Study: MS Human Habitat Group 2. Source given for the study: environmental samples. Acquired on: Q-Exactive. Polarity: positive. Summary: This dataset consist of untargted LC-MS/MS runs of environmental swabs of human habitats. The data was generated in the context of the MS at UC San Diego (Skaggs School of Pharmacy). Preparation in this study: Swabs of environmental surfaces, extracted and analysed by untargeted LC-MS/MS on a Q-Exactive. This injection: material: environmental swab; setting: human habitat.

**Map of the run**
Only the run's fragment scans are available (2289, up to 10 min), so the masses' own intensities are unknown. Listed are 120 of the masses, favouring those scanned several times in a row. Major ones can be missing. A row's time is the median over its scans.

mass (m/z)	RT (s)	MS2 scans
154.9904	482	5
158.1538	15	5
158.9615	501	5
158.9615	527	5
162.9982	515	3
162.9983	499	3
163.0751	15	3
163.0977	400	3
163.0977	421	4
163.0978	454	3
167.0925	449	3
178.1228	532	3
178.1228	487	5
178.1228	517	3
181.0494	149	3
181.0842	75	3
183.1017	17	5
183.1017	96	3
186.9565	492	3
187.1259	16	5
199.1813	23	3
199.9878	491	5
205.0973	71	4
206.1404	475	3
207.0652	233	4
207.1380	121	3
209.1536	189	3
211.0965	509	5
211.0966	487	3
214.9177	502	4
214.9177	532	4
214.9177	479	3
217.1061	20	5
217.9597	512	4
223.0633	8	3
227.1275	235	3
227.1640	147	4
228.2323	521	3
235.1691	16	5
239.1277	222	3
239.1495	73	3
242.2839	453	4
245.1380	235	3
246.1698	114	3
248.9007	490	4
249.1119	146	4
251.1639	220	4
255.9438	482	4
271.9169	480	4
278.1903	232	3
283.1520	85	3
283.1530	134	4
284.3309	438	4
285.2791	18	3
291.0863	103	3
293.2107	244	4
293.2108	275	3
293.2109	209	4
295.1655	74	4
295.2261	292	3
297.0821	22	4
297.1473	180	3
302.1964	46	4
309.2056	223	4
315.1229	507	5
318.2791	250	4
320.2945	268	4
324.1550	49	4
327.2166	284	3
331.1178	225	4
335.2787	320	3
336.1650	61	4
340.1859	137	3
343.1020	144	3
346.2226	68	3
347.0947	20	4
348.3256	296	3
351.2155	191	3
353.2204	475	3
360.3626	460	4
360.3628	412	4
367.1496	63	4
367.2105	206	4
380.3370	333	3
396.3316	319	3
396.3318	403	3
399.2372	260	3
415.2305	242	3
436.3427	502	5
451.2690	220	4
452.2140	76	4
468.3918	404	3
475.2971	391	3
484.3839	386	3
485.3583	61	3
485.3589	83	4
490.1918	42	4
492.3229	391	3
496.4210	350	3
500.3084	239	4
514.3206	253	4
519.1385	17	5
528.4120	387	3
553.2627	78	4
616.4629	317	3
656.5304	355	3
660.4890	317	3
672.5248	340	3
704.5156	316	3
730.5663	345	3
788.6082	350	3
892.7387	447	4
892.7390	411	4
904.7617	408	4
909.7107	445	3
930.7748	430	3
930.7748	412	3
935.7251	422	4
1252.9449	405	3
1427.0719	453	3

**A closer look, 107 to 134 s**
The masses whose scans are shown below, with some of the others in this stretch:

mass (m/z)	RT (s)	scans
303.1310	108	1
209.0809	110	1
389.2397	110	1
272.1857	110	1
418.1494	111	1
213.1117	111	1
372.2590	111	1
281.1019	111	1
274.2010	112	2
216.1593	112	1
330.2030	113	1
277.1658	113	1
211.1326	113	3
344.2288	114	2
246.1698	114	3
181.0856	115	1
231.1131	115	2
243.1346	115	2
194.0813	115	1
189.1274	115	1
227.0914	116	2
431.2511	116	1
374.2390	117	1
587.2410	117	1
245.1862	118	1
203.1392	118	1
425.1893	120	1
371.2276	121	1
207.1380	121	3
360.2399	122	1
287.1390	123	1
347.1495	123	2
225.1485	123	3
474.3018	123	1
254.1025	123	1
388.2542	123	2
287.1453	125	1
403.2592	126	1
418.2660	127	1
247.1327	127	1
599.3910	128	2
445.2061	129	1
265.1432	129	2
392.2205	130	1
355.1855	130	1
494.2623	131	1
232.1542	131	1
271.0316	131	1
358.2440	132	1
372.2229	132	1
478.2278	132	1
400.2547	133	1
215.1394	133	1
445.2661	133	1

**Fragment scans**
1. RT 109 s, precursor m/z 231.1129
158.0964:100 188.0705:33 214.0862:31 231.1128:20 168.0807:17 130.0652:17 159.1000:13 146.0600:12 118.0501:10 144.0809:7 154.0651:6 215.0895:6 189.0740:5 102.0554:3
C13H14N2O2, seen as [M+H]+. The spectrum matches Tetrahydroharman-3-carboxylic acid, CC1NC(C(=O)O)Cc2c1[nH]c1ccccc21 (MSI level 2). Belongs to Alkaloids and derivatives / Harmala alkaloids.
Peak assignments: 102.0554 C4H8NO2+; 130.0652 C9H8N+ indolylmethyl (quinolinium); 144.0809 C10H10N+; 146.0600 C9H8NO+; 154.0651 C11H8N+; 158.0964 C11H12N+; 168.0807 C12H10N+; 188.0705 C11H10NO2+; 214.0862 C13H12NO2+; 231.1128 C13H15N2O2+ (precursor)

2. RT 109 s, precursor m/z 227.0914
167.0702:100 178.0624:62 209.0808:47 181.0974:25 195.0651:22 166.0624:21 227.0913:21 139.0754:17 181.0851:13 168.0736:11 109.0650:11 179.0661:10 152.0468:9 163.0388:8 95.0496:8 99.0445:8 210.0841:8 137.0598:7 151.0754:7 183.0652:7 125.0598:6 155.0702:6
The ion is C11H15O5+.
Peak assignments: 95.0496 C6H7O+; 99.0445 C5H7O2+; 109.0650 C7H9O+; 125.0598 C7H9O2+; 137.0598 C8H9O2+; 139.0754 C8H11O2+; 151.0754 C9H11O2+; 155.0702 C8H11O3+; 163.0388 C9H7O3+; 166.0624 C9H10O3+•; 167.0702 C9H11O3+; 178.0624 C10H10O3+•; 181.0851 C10H13O3+; 183.0652 C9H11O4+; 195.0651 C10H11O4+; 209.0808 C11H13O4+; 227.0913 C11H15O5+ (precursor)

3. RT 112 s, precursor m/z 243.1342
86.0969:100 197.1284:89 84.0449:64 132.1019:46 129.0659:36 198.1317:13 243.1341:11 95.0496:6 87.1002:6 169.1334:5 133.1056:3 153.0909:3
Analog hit: Pyroglutamylvaline | CC(C)C(NC(=O)C1CCC(=O)N1)C(=O)O | [M+H]+ | delta +14.0157 | +CH2. That gives C11H18N2O4 ([M+H]+). Probably one more CH2 (methylated form or homolog); the site is not known. The scaffold is a hypothesis.
Peak assignments: 84.0449 C4H6NO+; 86.0969 C5H12N+; 129.0659 C5H9N2O2+; 132.1019 C6H14NO2+; 169.1334 C9H17N2O+; 197.1284 C10H17N2O2+; 243.1341 C11H19N2O4+ (precursor)

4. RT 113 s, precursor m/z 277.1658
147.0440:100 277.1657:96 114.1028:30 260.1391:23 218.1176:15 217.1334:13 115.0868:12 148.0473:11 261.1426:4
Tentative: Coumaroyl agmatine (C14H20N4O2, [M+H]+), C(CCCNC(=O)C=Cc1ccc(O)cc1)N=C(N)N, or a close isomer.
Peak assignments: 114.1028 C5H12N3+; 115.0868 C5H11N2O+; 147.0440 C9H7O2+; 217.1334 C13H17N2O+; 218.1176 C13H16NO2+; 260.1391 C14H18N3O2+; 277.1657 C14H21N4O2+ (precursor)

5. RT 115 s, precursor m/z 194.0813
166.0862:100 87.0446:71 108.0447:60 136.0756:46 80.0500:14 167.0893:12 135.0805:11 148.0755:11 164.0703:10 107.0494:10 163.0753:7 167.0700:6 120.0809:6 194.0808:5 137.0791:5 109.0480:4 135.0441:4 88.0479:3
The ion is C10H12NO3+.
Peak assignments: 80.0500 C5H6N+; 87.0446 C4H7O2+; 107.0494 C7H7O+; 108.0447 C6H6NO+; 120.0809 C8H10N+; 135.0441 C8H7O2+; 135.0805 C9H11O+; 136.0756 C8H10NO+; 148.0755 C9H10NO+; 164.0703 C9H10NO2+; 166.0862 C9H12NO2+; 167.0700 C9H11O3+; 194.0808 C10H12NO3+ (precursor)
Possible structures (probability): 4-[2-formyl-5-(hydroxymethyl)pyrrol-1-yl]butanoic acid, O=Cc1ccc(CO)n1CCCC(=O)O as [M+H-H2O]+ 49%; CCC1C(=O)OCc2ccc(C=O)n21 as [M+H]+ 9%; not listed 42%

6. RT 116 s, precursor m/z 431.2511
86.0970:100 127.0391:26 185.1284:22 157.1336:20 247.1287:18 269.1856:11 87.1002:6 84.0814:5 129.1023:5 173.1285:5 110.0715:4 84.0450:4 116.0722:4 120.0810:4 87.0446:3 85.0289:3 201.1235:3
C19H35N4O7+; most likely C19H34N4O7 as [M+H]+. No structure assigned. Likely class: Polypeptides.
Peak assignments: 84.0814 C5H10N+; 86.0970 C5H12N+; 110.0715 C5H8N3+; 127.0391 C6H7O3+; 129.1023 C6H13N2O+; 157.1336 C8H17N2O+; 173.1285 C8H17N2O2+; 185.1284 C9H17N2O2+; 247.1287 C10H19N2O5+; 269.1856 C14H25N2O3+

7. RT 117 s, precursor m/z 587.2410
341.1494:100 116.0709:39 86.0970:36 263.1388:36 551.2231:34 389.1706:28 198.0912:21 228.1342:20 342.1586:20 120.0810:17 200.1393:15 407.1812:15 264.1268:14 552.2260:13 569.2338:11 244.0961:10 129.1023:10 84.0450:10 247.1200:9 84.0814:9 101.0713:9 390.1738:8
Best ion formula, uncertain: C26H39N2O13+.
Peak assignments: 84.0450 C4H6NO+; 84.0814 C5H10N+; 86.0970 C5H12N+; 101.0713 C4H9N2O+; 116.0709 C5H10NO2+; 120.0810 C8H10N+; 129.1023 C6H13N2O+; 198.0912 C13H12NO+; 244.0961 C14H14NO3+; 263.1388 C14H19N2O3+; 264.1268 C17H16N2O+•; 342.1586 C19H22N2O4+•; 389.1706 C20H25N2O6+; 407.1812 C20H27N2O7+; 551.2231 C26H35N2O11+; 569.2338 C26H37N2O12+

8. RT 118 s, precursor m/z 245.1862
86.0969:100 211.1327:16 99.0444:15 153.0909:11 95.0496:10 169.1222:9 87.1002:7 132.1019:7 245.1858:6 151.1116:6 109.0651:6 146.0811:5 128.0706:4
C12H25N2O3+; most likely C12H24N2O3 as [M+H]+. No structure assigned. Likely class: Carboxylic acids and derivatives.
Peak assignments: 86.0969 C5H12N+; 95.0496 C6H7O+; 99.0444 C5H7O2+; 109.0651 C7H9O+; 128.0706 C6H10NO2+; 132.1019 C6H14NO2+; 146.0811 C6H12NO3+; 151.1116 C10H15O+; 153.0909 C9H13O2+; 169.1222 C10H17O2+; 245.1858 C12H25N2O3+ (precursor)
Possible structures for C12H24N2O3 [M+H]+ (probability): H-Leu-Ile-OH, CCC(C)C(NC(=O)C(N)CC(C)C)C(=O)O 6%; Leucylleucine, CC(C)CC(N)C(=O)NC(CC(C)C)C(=O)O 5%; not listed 89%

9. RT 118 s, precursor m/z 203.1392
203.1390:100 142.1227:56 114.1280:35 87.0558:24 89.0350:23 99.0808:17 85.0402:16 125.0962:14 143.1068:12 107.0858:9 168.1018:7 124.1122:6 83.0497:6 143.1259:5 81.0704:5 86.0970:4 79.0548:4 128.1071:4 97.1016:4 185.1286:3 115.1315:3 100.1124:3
The ion is C9H19N2O3+.
Peak assignments: 79.0548 C6H7+; 81.0704 C6H9+; 83.0497 C5H7O+; 85.0402 C3H5N2O+; 86.0970 C5H12N+; 87.0558 C3H7N2O+; 89.0350 C2H5N2O2+; 97.1016 C7H13+; 99.0808 C6H11O+; 100.1124 C6H14N+; 107.0858 C8H11+; 114.1280 C7H16N+; 124.1122 C8H14N+; 125.0962 C8H13O+; 128.1071 C7H14NO+; 142.1227 C8H16NO+; 143.1068 C8H15O2+; 168.1018 C9H14NO2+; 185.1286 C9H17N2O2+; 203.1390 C9H19N2O3+ (precursor)

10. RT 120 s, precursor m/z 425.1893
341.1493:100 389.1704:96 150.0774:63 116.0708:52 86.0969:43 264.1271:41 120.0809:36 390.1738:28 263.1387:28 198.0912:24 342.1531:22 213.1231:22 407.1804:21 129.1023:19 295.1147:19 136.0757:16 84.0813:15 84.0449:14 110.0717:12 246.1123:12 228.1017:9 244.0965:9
C20H29N2O8+; most likely C20H28N2O8 as [M+H]+. No structure assigned. Likely class: Carboxylic acids and derivatives.
Peak assignments: 84.0449 C4H6NO+; 84.0813 C5H10N+; 86.0969 C5H12N+; 116.0708 C5H10NO2+; 120.0809 C8H10N+; 129.1023 C6H13N2O+; 136.0757 C8H10NO+; 198.0912 C13H12NO+; 213.1231 C10H17N2O3+; 228.1017 C14H14NO2+; 244.0965 C14H14NO3+; 246.1123 C14H16NO3+; 263.1387 C14H19N2O3+; 264.1271 C17H16N2O+•; 295.1147 C10H19N2O8+; 341.1493 C19H21N2O4+; 389.1704 C20H25N2O6+; 407.1804 C20H27N2O7+
Possible structures for C20H28N2O8 [M+H]+ (probability): O=C(CNC(Cc1ccccc1)C(=O)N1CCCC1C(=O)O)C(O)C(O)C(O)CO (in silico) 12%; O=C(O)C1CCCN1C(=O)C(Cc1ccccc1)NCC1(O)OC(CO)C(O)C1O (in silico) 4%; not listed 84%

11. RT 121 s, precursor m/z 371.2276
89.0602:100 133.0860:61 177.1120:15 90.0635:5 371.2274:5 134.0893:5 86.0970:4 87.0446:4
[M+H]+ of C16H34O9: Octaethylene glycol, OCCOCCOCCOCCOCCOCCOCCOCCO.
Peak assignments: 89.0602 C4H9O2+; 177.1120 C8H17O4+; 371.2274 C16H35O9+ (precursor)
Possible structures for C16H34O9 [M+H]+ (probability): Octaethylene glycol, OCCOCCOCCOCCOCCOCCOCCOCCO 92%; not listed 8%

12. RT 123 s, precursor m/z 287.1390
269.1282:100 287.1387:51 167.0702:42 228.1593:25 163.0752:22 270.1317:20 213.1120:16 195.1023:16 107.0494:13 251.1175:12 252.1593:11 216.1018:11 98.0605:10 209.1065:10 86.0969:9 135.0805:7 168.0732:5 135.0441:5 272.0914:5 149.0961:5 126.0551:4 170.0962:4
C16H19N2O3+; most likely C16H18N2O3 as [M+H]+. No structure assigned.
Peak assignments: 86.0969 C5H12N+; 98.0605 C5H8NO+; 107.0494 C7H7O+; 126.0551 C6H8NO2+; 135.0441 C8H7O2+; 135.0805 C9H11O+; 149.0961 C10H13O+; 163.0752 C10H11O2+; 167.0702 C9H11O3+; 170.0962 C12H12N+; 195.1023 C11H15O3+; 209.1065 C14H13N2+; 216.1018 C13H14NO2+; 251.1175 C16H15N2O+; 269.1282 C16H17N2O2+; 287.1387 C16H19N2O3+ (precursor)
Possible structures for C16H18N2O3 [M+H]+ (probability): Epiisopiloturine, Cn1cnc(CC2COC(=O)C2C(O)c2ccccc2)c1 7%; OCC(O)C(O)CCc1nccc2c1[nH]c1ccccc12 (in silico) 5%; not listed 88%

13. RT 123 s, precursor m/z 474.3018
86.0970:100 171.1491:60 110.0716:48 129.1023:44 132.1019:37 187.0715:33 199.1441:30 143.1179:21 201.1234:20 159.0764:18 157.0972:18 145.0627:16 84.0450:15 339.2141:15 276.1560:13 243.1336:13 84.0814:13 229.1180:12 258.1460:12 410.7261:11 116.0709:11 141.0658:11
Low-mass fragments fit 159.0764 C6H11N2O3+, 157.0972 C7H13N2O2+, 141.0658 C6H9N2O2+, 132.1019 C6H14NO2+, 129.1023 C6H13N2O+, 116.0709 C5H10NO2+, 86.0970 C5H12N+, 84.0814 C5H10N+, 84.0450 C4H6NO+.

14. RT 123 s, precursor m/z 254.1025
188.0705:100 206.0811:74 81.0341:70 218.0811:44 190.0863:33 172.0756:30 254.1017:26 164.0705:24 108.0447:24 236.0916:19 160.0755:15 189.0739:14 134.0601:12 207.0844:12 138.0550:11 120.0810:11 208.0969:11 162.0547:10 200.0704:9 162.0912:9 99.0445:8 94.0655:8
The ion is C12H16NO5+.
Peak assignments: 81.0341 C5H5O+; 94.0655 C6H8N+; 99.0445 C5H7O2+; 108.0447 C6H6NO+; 120.0810 C8H10N+; 134.0601 C8H8NO+; 138.0550 C7H8NO2+; 160.0755 C10H10NO+; 162.0547 C9H8NO2+; 162.0912 C10H12NO+; 164.0705 C9H10NO2+; 172.0756 C11H10NO+; 188.0705 C11H10NO2+; 190.0863 C11H12NO2+; 200.0704 C12H10NO2+; 206.0811 C11H12NO3+; 208.0969 C11H14NO3+; 218.0811 C12H12NO3+; 236.0916 C12H14NO4+; 254.1017 C12H16NO5+ (precursor)
Possible structures for C12H15NO5 [M+H]+ (probability): O=Cc1ccc2n1CC1(CC(O)C(CO)O1)OC2 27%; O=Cc1ccc2n1CC1(CC(O)C(O)CO1)OC2 15%; O=Cc1ccc2n1CC1(CC2)OC(O)C(CO)O1 5%; not listed 53%

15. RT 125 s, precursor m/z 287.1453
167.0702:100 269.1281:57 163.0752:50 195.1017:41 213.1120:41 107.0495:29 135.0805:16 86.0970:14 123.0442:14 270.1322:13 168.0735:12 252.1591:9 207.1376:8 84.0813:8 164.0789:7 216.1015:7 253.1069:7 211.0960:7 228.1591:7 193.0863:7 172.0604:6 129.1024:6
Low-mass fragments fit 135.0805 C9H11O+, 107.0495 C7H7O+, 86.0970 C5H12N+, 84.0813 C5H10N+.

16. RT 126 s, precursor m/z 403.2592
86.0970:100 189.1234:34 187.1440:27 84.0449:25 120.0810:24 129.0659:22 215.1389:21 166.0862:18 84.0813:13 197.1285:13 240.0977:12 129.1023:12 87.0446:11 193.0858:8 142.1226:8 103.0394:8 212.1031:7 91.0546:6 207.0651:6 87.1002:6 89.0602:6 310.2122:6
Best ion formula, uncertain: C23H35N2O4+.
Peak assignments: 84.0449 C4H6NO+; 84.0813 C5H10N+; 86.0970 C5H12N+; 87.0446 C4H7O2+; 91.0546 C7H7+; 103.0394 C4H7O3+; 120.0810 C8H10N+; 129.0659 C5H9N2O2+; 129.1023 C6H13N2O+; 142.1226 C8H16NO+; 166.0862 C9H12NO2+; 187.1440 C9H19N2O2+; 189.1234 C8H17N2O3+; 193.0858 C11H13O3+; 197.1285 C10H17N2O2+; 207.0651 C11H11O4+; 215.1389 C10H19N2O3+

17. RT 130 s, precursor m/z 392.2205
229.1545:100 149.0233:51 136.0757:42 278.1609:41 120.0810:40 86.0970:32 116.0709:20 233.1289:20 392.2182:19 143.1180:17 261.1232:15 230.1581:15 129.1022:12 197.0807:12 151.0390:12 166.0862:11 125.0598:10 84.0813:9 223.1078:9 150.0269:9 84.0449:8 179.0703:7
Low-mass fragments fit 143.1180 C7H15N2O+, 136.0757 C8H10NO+, 125.0598 C7H9O2+, 120.0810 C8H10N+, 116.0709 C5H10NO2+, 86.0970 C5H12N+, 84.0813 C5H10N+, 84.0449 C4H6NO+.

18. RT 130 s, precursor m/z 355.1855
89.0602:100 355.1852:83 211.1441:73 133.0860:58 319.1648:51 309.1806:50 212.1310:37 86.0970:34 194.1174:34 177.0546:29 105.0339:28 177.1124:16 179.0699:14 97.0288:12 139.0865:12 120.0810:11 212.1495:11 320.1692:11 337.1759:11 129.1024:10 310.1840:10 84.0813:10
Ion C17H27N2O6+; neutral C17H26N2O6, RDBE 6; structure open.
Peak assignments: 84.0813 C5H10N+; 86.0970 C5H12N+; 89.0602 C4H9O2+; 97.0288 C5H5O2+; 105.0339 C7H5O+; 120.0810 C8H10N+; 129.1024 C6H13N2O+; 139.0865 C7H11N2O+; 177.0546 C10H9O3+; 177.1124 C8H17O4+; 179.0699 C10H11O3+; 194.1174 C11H16NO2+; 211.1441 C11H19N2O2+; 212.1310 C14H16N2+•; 309.1806 C16H25N2O4+; 319.1648 C17H23N2O4+; 337.1759 C17H25N2O5+; 355.1852 C17H27N2O6+ (precursor)

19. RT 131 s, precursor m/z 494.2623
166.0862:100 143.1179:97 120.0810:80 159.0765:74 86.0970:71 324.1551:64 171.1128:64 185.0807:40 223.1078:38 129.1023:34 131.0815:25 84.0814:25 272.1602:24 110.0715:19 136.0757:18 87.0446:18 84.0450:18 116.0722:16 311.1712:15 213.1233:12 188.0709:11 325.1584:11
C23H36N5O7+; most likely C23H35N5O7 as [M+H]+. No structure assigned.
Peak assignments: 84.0450 C4H6NO+; 84.0814 C5H10N+; 86.0970 C5H12N+; 87.0446 C4H7O2+; 110.0715 C5H8N3+; 120.0810 C8H10N+; 129.1023 C6H13N2O+; 131.0815 C5H11N2O2+; 136.0757 C8H10NO+; 143.1179 C7H15N2O+; 159.0765 C6H11N2O3+; 166.0862 C9H12NO2+; 171.1128 C8H15N2O2+; 185.0807 C9H13O4+; 188.0709 C11H10NO2+; 213.1233 C10H17N2O3+; 223.1078 C11H15N2O3+; 272.1602 C12H22N3O4+; 311.1712 C14H23N4O4+; 324.1551 C15H22N3O5+

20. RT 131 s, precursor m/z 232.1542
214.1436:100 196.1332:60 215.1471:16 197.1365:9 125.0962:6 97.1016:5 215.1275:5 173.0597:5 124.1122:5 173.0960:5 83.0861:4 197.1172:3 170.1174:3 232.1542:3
The ion is C11H22NO4+.
Peak assignments: 97.1016 C7H13+; 124.1122 C8H14N+; 125.0962 C8H13O+; 196.1332 C11H18NO2+; 214.1436 C11H20NO3+; 215.1275 C11H19O4+; 232.1542 C11H22NO4+ (precursor)

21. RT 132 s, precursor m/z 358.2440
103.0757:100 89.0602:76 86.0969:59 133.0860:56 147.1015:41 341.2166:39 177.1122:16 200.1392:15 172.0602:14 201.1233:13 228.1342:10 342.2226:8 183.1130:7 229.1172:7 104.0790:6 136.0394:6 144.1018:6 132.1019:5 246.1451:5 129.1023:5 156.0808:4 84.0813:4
The ion is C15H36NO8+. Likely class: Organooxygen compounds.
Peak assignments: 89.0602 C4H9O2+; 103.0757 C5H11O2+; 147.1015 C7H15O3+; 156.0808 C11H10N+; 172.0602 C7H10NO4+; 177.1122 C8H17O4+; 341.2166 C15H33O8+

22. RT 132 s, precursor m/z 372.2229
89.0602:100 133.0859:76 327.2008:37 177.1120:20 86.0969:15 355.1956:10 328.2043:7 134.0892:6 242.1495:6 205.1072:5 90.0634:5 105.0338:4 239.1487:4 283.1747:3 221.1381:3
The ion is C15H34NO9+. Likely class: Carboxylic acids and derivatives.
Peak assignments: 89.0602 C4H9O2+; 177.1120 C8H17O4+; 327.2008 C14H31O8+; 355.1956 C15H31O9+

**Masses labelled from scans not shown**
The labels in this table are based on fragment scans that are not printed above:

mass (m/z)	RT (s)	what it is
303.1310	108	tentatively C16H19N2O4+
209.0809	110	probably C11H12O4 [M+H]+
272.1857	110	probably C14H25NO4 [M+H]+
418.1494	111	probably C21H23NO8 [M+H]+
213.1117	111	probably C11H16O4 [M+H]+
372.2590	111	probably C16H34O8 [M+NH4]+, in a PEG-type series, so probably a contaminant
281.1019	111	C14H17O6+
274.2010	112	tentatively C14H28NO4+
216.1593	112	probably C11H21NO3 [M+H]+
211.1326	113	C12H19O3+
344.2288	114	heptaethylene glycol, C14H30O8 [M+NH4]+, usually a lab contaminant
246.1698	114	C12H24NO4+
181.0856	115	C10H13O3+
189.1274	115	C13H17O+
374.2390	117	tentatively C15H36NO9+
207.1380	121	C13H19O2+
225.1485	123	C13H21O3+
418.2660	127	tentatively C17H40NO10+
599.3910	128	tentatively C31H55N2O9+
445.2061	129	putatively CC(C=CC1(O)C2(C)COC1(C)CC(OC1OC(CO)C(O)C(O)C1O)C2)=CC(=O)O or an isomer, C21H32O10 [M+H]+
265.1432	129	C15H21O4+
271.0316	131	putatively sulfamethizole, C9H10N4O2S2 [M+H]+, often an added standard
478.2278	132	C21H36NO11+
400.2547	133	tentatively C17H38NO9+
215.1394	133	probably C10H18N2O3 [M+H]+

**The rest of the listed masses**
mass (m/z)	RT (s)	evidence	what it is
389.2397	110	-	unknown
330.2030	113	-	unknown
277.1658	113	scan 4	tentatively Coumaroyl agmatine or an isomer, C14H20N4O2 [M+H]+
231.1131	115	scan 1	putatively Tetrahydroharman-3-carboxylic acid, C13H14N2O2 [M+H]+
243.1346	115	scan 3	probably C11H18N2O4 [M+H]+
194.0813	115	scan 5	C10H12NO3+
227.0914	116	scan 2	C11H15O5+
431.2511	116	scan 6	probably C19H34N4O7 [M+H]+
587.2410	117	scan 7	tentatively C26H39N2O13+
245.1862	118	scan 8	probably C12H24N2O3 [M+H]+
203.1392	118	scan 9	C9H19N2O3+
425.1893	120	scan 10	probably C20H28N2O8 [M+H]+
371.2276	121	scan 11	Octaethylene glycol, C16H34O9 [M+H]+, usually a lab contaminant
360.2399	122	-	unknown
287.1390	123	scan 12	probably C16H18N2O3 [M+H]+
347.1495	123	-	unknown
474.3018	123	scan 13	unknown
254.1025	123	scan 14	C12H16NO5+
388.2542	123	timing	probably [M+NH4]+ of the molecule that gives 371.2276 (Octaethylene glycol), usually a lab contaminant
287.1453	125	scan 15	unknown
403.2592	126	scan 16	tentatively C23H35N2O4+
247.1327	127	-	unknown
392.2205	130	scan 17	unknown
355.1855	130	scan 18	C17H27N2O6+
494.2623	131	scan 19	probably C23H35N5O7 [M+H]+
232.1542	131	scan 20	C11H22NO4+
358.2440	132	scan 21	C15H36NO8+, in a PEG-type series, so probably a contaminant
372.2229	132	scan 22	C15H34NO9+, in a PEG-type series, so probably a contaminant
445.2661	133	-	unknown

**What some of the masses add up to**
- At 121 s, 2 masses probably come from one molecule, Octaethylene glycol (C16H34O9), usually a lab contaminant: 371.2276 [M+H]+ and 388.2542 [M+NH4]+.